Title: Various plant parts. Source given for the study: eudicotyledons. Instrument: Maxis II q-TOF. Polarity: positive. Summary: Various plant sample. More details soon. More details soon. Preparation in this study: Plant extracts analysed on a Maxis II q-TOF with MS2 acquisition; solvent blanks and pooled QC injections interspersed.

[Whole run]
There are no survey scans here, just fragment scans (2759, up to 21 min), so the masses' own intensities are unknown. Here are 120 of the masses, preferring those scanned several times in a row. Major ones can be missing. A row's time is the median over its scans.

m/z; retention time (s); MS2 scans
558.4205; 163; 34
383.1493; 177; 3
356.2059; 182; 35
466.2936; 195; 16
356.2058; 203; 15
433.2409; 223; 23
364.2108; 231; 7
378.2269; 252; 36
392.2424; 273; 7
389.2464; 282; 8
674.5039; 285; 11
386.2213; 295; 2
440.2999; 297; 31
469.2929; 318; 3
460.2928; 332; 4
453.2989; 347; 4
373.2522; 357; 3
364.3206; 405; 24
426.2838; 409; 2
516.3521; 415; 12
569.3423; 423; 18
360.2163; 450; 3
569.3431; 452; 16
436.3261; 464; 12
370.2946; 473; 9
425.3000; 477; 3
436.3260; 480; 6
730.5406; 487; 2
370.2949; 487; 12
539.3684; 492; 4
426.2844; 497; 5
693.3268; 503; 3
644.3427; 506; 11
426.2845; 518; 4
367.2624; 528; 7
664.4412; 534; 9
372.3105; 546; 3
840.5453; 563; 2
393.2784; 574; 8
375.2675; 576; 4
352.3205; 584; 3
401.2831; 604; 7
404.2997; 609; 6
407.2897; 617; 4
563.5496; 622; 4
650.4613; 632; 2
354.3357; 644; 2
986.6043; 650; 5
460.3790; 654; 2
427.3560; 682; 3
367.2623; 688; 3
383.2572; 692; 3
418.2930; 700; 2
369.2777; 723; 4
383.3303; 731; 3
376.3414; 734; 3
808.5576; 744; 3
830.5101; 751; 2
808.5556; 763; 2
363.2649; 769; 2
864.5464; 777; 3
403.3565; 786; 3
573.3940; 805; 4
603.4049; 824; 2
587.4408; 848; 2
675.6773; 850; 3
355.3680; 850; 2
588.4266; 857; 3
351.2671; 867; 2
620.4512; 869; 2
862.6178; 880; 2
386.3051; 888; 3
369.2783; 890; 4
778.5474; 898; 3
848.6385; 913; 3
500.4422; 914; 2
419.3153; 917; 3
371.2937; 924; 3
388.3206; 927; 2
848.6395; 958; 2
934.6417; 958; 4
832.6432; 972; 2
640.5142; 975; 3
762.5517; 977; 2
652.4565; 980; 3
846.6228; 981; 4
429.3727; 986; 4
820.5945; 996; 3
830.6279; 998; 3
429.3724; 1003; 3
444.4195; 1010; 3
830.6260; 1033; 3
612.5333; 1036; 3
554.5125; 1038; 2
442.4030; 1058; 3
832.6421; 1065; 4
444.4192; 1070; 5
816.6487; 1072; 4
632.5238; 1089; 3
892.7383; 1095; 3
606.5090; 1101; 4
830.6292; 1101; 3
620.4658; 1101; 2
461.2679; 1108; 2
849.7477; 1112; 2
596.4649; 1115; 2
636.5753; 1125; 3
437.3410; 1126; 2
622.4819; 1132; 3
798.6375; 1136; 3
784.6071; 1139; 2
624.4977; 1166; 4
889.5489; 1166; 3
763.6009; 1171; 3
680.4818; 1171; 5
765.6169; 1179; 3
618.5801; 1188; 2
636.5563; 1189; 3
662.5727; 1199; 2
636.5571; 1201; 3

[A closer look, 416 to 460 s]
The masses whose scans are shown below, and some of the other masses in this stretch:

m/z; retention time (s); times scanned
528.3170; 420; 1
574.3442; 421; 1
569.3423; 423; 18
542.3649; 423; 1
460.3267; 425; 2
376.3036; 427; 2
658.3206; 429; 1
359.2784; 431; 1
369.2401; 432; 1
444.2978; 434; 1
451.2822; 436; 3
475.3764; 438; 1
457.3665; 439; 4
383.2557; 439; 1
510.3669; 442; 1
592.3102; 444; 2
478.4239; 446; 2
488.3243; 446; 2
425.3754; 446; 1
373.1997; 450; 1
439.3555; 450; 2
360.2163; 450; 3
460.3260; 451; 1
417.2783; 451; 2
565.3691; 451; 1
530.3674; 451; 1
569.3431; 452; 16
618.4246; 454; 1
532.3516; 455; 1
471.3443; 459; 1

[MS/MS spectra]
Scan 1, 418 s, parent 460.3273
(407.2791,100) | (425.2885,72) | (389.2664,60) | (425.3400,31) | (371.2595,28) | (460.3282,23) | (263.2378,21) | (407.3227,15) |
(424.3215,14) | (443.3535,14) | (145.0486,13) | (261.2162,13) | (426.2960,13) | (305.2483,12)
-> Precursor loses H2O + NH3 to 425.2885. Ion formula probably C24H46NO7+. Confidence 0.60.

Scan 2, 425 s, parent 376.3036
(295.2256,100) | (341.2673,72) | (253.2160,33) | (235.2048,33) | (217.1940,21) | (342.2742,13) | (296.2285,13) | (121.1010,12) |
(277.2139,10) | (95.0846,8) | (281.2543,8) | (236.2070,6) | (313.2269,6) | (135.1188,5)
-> Ion C20H42NO5+, likely [M+NH4]+ of C20H38O5; structure open. Confidence 0.97.

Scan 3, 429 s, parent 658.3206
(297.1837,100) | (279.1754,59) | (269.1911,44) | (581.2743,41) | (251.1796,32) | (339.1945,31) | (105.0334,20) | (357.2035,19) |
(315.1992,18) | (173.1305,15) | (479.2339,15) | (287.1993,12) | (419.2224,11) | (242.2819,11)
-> Ion C35H48NO11+, likely [M+NH4]+ of C35H44O11; structure open. Confidence 0.94.

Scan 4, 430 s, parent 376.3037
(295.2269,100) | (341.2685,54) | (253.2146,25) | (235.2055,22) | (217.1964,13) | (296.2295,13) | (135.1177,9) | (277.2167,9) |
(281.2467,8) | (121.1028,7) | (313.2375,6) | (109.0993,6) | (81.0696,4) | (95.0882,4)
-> Ion C20H42NO5+, likely [M+NH4]+ of C20H38O5; structure open. Confidence 0.98.

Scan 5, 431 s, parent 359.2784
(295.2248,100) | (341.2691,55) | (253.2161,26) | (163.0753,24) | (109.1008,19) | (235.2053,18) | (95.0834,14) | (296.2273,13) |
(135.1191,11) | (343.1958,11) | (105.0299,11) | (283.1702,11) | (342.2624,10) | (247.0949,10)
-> Appears at about the same time as scan 2, and together they fit one molecule, C20H38O5, as [M+NH4]+ there and [M+H]+ here. So this ion is probably C20H39O5+.
Chance of each structure for C20H38O5 [M+H]+: ethyl 11-(2-butyl-1,3-dioxolan-2-yl)-3-hydroxyundecanoate, CCCCC1(CCCCCCCCC(O)CC(=O)OCC)OCCO1 (9%) | ethyl 3-hydroxy-10-(2-pentyl-1,3-dioxolan-2-yl)decanoate, CCCCCC1(CCCCCCCC(O)CC(=O)OCC)OCCO1 (5%) | ethyl 3-hydroxy-11-(3-propyl-1,4-dioxan-2-yl)undecanoate, CCCC1OCCOC1CCCCCCCCC(O)CC(=O)OCC (5%) | none of these (81%)

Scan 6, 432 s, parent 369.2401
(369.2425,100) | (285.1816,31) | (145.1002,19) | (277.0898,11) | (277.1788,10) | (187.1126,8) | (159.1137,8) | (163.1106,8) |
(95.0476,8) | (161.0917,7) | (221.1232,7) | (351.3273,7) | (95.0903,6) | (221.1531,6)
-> Small ions: 161.0917 C6H13N2O3+, 145.1002 C11H13+.

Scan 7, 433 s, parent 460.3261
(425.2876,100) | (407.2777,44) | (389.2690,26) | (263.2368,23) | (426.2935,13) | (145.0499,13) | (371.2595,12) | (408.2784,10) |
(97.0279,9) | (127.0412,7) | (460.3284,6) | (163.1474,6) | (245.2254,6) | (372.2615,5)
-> Ion C24H46NO7+, likely [M+NH4]+ of C24H42O7; structure open. Confidence 0.95.

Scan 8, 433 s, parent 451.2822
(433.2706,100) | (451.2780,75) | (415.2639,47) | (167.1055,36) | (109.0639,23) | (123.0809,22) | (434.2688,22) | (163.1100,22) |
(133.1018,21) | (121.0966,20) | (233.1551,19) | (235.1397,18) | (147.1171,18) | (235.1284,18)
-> Precursor loses H2O to 433.2706. Ion formula probably C27H40NaO4+. Another ion of the same compound would help confirm this.

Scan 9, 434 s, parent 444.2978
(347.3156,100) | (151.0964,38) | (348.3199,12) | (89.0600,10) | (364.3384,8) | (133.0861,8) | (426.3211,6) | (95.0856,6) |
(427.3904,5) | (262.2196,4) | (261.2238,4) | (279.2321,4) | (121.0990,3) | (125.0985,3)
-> Ion C20H46NO7S+, likely [M+NH4]+ of C20H42O7S; structure open. Confidence 0.93. Likely class: Organic sulfuric acids and derivatives.
Chance of each structure for C20H42O7S [M+NH4]+: 2-[2-(2-tetradecoxyethoxy)ethoxy]ethyl hydrogen sulfate, CCCCCCCCCCCCCCOCCOCCOCCOS(=O)(=O)O (50%) | none of these (50%)

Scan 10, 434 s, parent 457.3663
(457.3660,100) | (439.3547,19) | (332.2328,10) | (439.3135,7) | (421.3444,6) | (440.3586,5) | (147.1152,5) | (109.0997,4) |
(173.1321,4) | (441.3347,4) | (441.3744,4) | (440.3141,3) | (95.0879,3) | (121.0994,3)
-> Precursor loses H2O to 439.3547, 2 H2O to 421.3444. The ion is C30H49O3+.

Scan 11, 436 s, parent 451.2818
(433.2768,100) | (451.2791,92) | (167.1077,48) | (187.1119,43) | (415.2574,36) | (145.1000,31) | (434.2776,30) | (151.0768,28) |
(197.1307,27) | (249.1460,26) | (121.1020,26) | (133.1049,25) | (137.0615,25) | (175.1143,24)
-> Ion formula probably C27H40NaO4+. Another ion of the same compound would help confirm this.

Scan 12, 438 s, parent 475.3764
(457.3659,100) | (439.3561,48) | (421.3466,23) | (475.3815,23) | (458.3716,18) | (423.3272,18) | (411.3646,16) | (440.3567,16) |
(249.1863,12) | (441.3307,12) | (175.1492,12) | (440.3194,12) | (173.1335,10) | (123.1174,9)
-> Precursor loses H2O to 457.3659, 2 H2O to 439.3561. Ion C30H51O4+, likely [M+H]+ of C30H50O4; structure open. Confidence 0.78.

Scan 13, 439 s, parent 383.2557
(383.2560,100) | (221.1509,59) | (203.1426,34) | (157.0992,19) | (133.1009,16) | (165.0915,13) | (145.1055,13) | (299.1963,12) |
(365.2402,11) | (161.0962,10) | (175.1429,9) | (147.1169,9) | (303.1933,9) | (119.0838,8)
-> Ion formula probably C25H35O3+. May be an in-source fragment.

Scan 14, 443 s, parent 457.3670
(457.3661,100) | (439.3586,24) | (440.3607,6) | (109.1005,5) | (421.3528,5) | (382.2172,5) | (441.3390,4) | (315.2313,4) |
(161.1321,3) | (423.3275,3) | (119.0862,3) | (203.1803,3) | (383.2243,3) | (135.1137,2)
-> The ion is C30H49O3+. This scan alone may not settle the call.

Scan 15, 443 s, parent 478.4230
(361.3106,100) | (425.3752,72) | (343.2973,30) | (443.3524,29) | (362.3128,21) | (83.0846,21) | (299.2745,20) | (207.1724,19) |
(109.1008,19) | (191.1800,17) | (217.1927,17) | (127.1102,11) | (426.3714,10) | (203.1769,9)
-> Small ions: 109.1008 C8H13+, 83.0846 C6H11+.

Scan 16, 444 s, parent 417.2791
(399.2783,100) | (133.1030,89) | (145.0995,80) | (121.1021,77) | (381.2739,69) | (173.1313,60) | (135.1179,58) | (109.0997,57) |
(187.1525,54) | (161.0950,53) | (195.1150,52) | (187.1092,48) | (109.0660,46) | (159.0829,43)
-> No confident match or formula.

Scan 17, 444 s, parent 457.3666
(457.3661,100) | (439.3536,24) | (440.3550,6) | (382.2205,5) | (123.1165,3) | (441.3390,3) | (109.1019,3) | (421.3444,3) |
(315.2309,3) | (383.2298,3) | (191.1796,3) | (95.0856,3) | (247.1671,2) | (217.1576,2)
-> The ion is C30H49O3+. Confidence 1.00.
Chance of each structure for C30H48O3 [M+H]+: Bryonolic acid, CC1(C(=O)O)CCC2(C)CCC3(C)C4=C(CCC3(C)C2C1)C1(C)CCC(O)C(C)(C)C1CC4 (7%) | Masticadienolic acid, CC(=CCCC(C)C1CCC2(C)C3=CCC4C(C)(C)C(O)CCC4(C)C3CCC12C)C(=O)O (4%) | none of these (89%)

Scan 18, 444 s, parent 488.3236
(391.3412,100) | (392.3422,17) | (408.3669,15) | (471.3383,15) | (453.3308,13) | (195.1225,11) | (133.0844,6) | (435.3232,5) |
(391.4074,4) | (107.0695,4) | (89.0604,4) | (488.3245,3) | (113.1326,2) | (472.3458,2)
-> Precursor loses SO3 to 408.3669. [M+NH4]+ of C22H46O8S; a weak lead is CCCCCCCCCCCCCCOCCOCCOCCOCCOS(=O)(=O)O or something close to it. Confidence 0.59. Likely class: Organic sulfuric acids and derivatives.

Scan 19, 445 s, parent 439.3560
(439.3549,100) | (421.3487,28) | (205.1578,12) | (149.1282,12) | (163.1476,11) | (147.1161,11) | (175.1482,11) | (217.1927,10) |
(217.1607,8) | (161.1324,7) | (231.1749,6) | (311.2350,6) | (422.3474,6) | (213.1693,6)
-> The ion is C30H47O2+.

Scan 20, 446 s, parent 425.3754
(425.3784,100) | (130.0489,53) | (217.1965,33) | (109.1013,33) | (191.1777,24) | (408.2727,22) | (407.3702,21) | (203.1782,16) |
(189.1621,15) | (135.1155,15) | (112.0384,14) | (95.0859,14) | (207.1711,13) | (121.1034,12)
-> Ion formula probably C30H49O+.

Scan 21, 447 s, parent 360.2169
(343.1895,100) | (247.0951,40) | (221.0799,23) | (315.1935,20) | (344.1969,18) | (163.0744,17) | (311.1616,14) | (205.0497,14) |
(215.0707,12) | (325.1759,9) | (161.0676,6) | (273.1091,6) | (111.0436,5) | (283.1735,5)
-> Ion C21H30NO4+, likely [M+NH4]+ of C21H26O4; structure open. Confidence 0.91.

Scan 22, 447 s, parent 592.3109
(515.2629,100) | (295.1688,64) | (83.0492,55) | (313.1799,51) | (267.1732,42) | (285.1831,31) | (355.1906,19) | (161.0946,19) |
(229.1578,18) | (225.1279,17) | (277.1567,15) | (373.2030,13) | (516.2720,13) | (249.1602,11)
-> Ion C31H46NO10+, likely [M+NH4]+ of C31H42O10; structure open. Confidence 0.95.

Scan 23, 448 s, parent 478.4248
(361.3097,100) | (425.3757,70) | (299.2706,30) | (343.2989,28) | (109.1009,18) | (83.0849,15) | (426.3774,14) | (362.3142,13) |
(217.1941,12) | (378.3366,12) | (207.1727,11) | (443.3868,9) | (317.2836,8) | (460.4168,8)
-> Ion C30H56NO3+, likely [M+NH4]+ of C30H52O3; structure open. Confidence 0.94.

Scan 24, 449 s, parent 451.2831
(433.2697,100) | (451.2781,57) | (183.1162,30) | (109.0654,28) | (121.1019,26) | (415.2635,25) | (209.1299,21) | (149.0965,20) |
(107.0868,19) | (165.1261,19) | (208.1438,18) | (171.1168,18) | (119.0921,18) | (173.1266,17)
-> Small ions: 171.1168 C13H15+.

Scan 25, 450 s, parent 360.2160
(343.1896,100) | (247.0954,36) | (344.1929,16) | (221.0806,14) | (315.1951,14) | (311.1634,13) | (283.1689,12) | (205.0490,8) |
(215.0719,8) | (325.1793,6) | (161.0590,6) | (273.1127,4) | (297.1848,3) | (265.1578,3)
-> Ion C21H30NO4+, likely [M+NH4]+ of C21H26O4; structure open. Confidence 0.92.

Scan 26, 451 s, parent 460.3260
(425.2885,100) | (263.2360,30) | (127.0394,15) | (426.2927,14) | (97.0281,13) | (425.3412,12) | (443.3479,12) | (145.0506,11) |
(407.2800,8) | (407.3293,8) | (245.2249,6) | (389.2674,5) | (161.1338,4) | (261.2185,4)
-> Precursor loses H2O + NH3 to 425.2885. Small ions: 97.0281 C5H5O2+.

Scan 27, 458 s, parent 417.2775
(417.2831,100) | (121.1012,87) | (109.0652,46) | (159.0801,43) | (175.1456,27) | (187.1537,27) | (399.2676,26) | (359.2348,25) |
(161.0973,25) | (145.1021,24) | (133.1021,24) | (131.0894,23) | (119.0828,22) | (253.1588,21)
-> Precursor loses H2O to 399.2676.

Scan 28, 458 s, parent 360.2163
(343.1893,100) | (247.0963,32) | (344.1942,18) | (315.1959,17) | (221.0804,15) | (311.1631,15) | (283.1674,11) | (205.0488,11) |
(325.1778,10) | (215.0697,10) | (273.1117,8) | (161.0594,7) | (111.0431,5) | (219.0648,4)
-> Ion C21H30NO4+, likely [M+NH4]+ of C21H26O4; structure open. Confidence 0.92.

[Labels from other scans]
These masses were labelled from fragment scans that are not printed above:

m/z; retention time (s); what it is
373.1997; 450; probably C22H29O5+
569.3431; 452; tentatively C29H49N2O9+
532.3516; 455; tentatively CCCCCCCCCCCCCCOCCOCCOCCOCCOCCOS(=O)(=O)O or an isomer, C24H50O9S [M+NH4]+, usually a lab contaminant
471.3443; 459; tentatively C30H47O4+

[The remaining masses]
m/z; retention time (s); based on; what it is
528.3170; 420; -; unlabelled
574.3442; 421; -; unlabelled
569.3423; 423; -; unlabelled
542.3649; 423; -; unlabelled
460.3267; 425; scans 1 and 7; probably C24H42O7 [M+NH4]+
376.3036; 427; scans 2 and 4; probably C20H38O5 [M+NH4]+
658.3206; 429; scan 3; probably C35H44O11 [M+NH4]+
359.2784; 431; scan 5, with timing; probably [M+H]+ of the molecule that gives 376.3036 (C20H38O5)
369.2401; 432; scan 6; unlabelled
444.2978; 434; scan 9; probably C20H42O7S [M+NH4]+
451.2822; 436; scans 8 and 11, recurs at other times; tentatively C27H40NaO4+ (perhaps background, or a peak's tail)
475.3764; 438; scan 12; probably C30H50O4 [M+H]+
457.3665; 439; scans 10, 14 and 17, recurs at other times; probably C30H49O3+ (perhaps background, or a peak's tail)
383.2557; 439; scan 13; tentatively C25H35O3+
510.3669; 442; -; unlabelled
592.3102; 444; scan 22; probably C31H42O10 [M+NH4]+
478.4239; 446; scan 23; probably C30H52O3 [M+NH4]+
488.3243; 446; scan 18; tentatively CCCCCCCCCCCCCCOCCOCCOCCOCCOS(=O)(=O)O or an isomer, C22H46O8S [M+NH4]+, usually a lab contaminant
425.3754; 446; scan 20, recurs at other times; tentatively C30H49O+ (perhaps background, or a peak's tail)
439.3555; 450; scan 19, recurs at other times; probably C30H47O2+ (perhaps background, or a peak's tail)
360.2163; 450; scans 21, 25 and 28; probably C21H26O4 [M+NH4]+
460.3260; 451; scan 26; unlabelled
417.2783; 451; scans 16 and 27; unlabelled
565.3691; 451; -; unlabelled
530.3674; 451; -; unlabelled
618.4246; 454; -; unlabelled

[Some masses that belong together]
- At 427 s, 2 masses probably come from one molecule, C20H38O5: 376.3036 [M+NH4]+ and 359.2784 [M+H]+.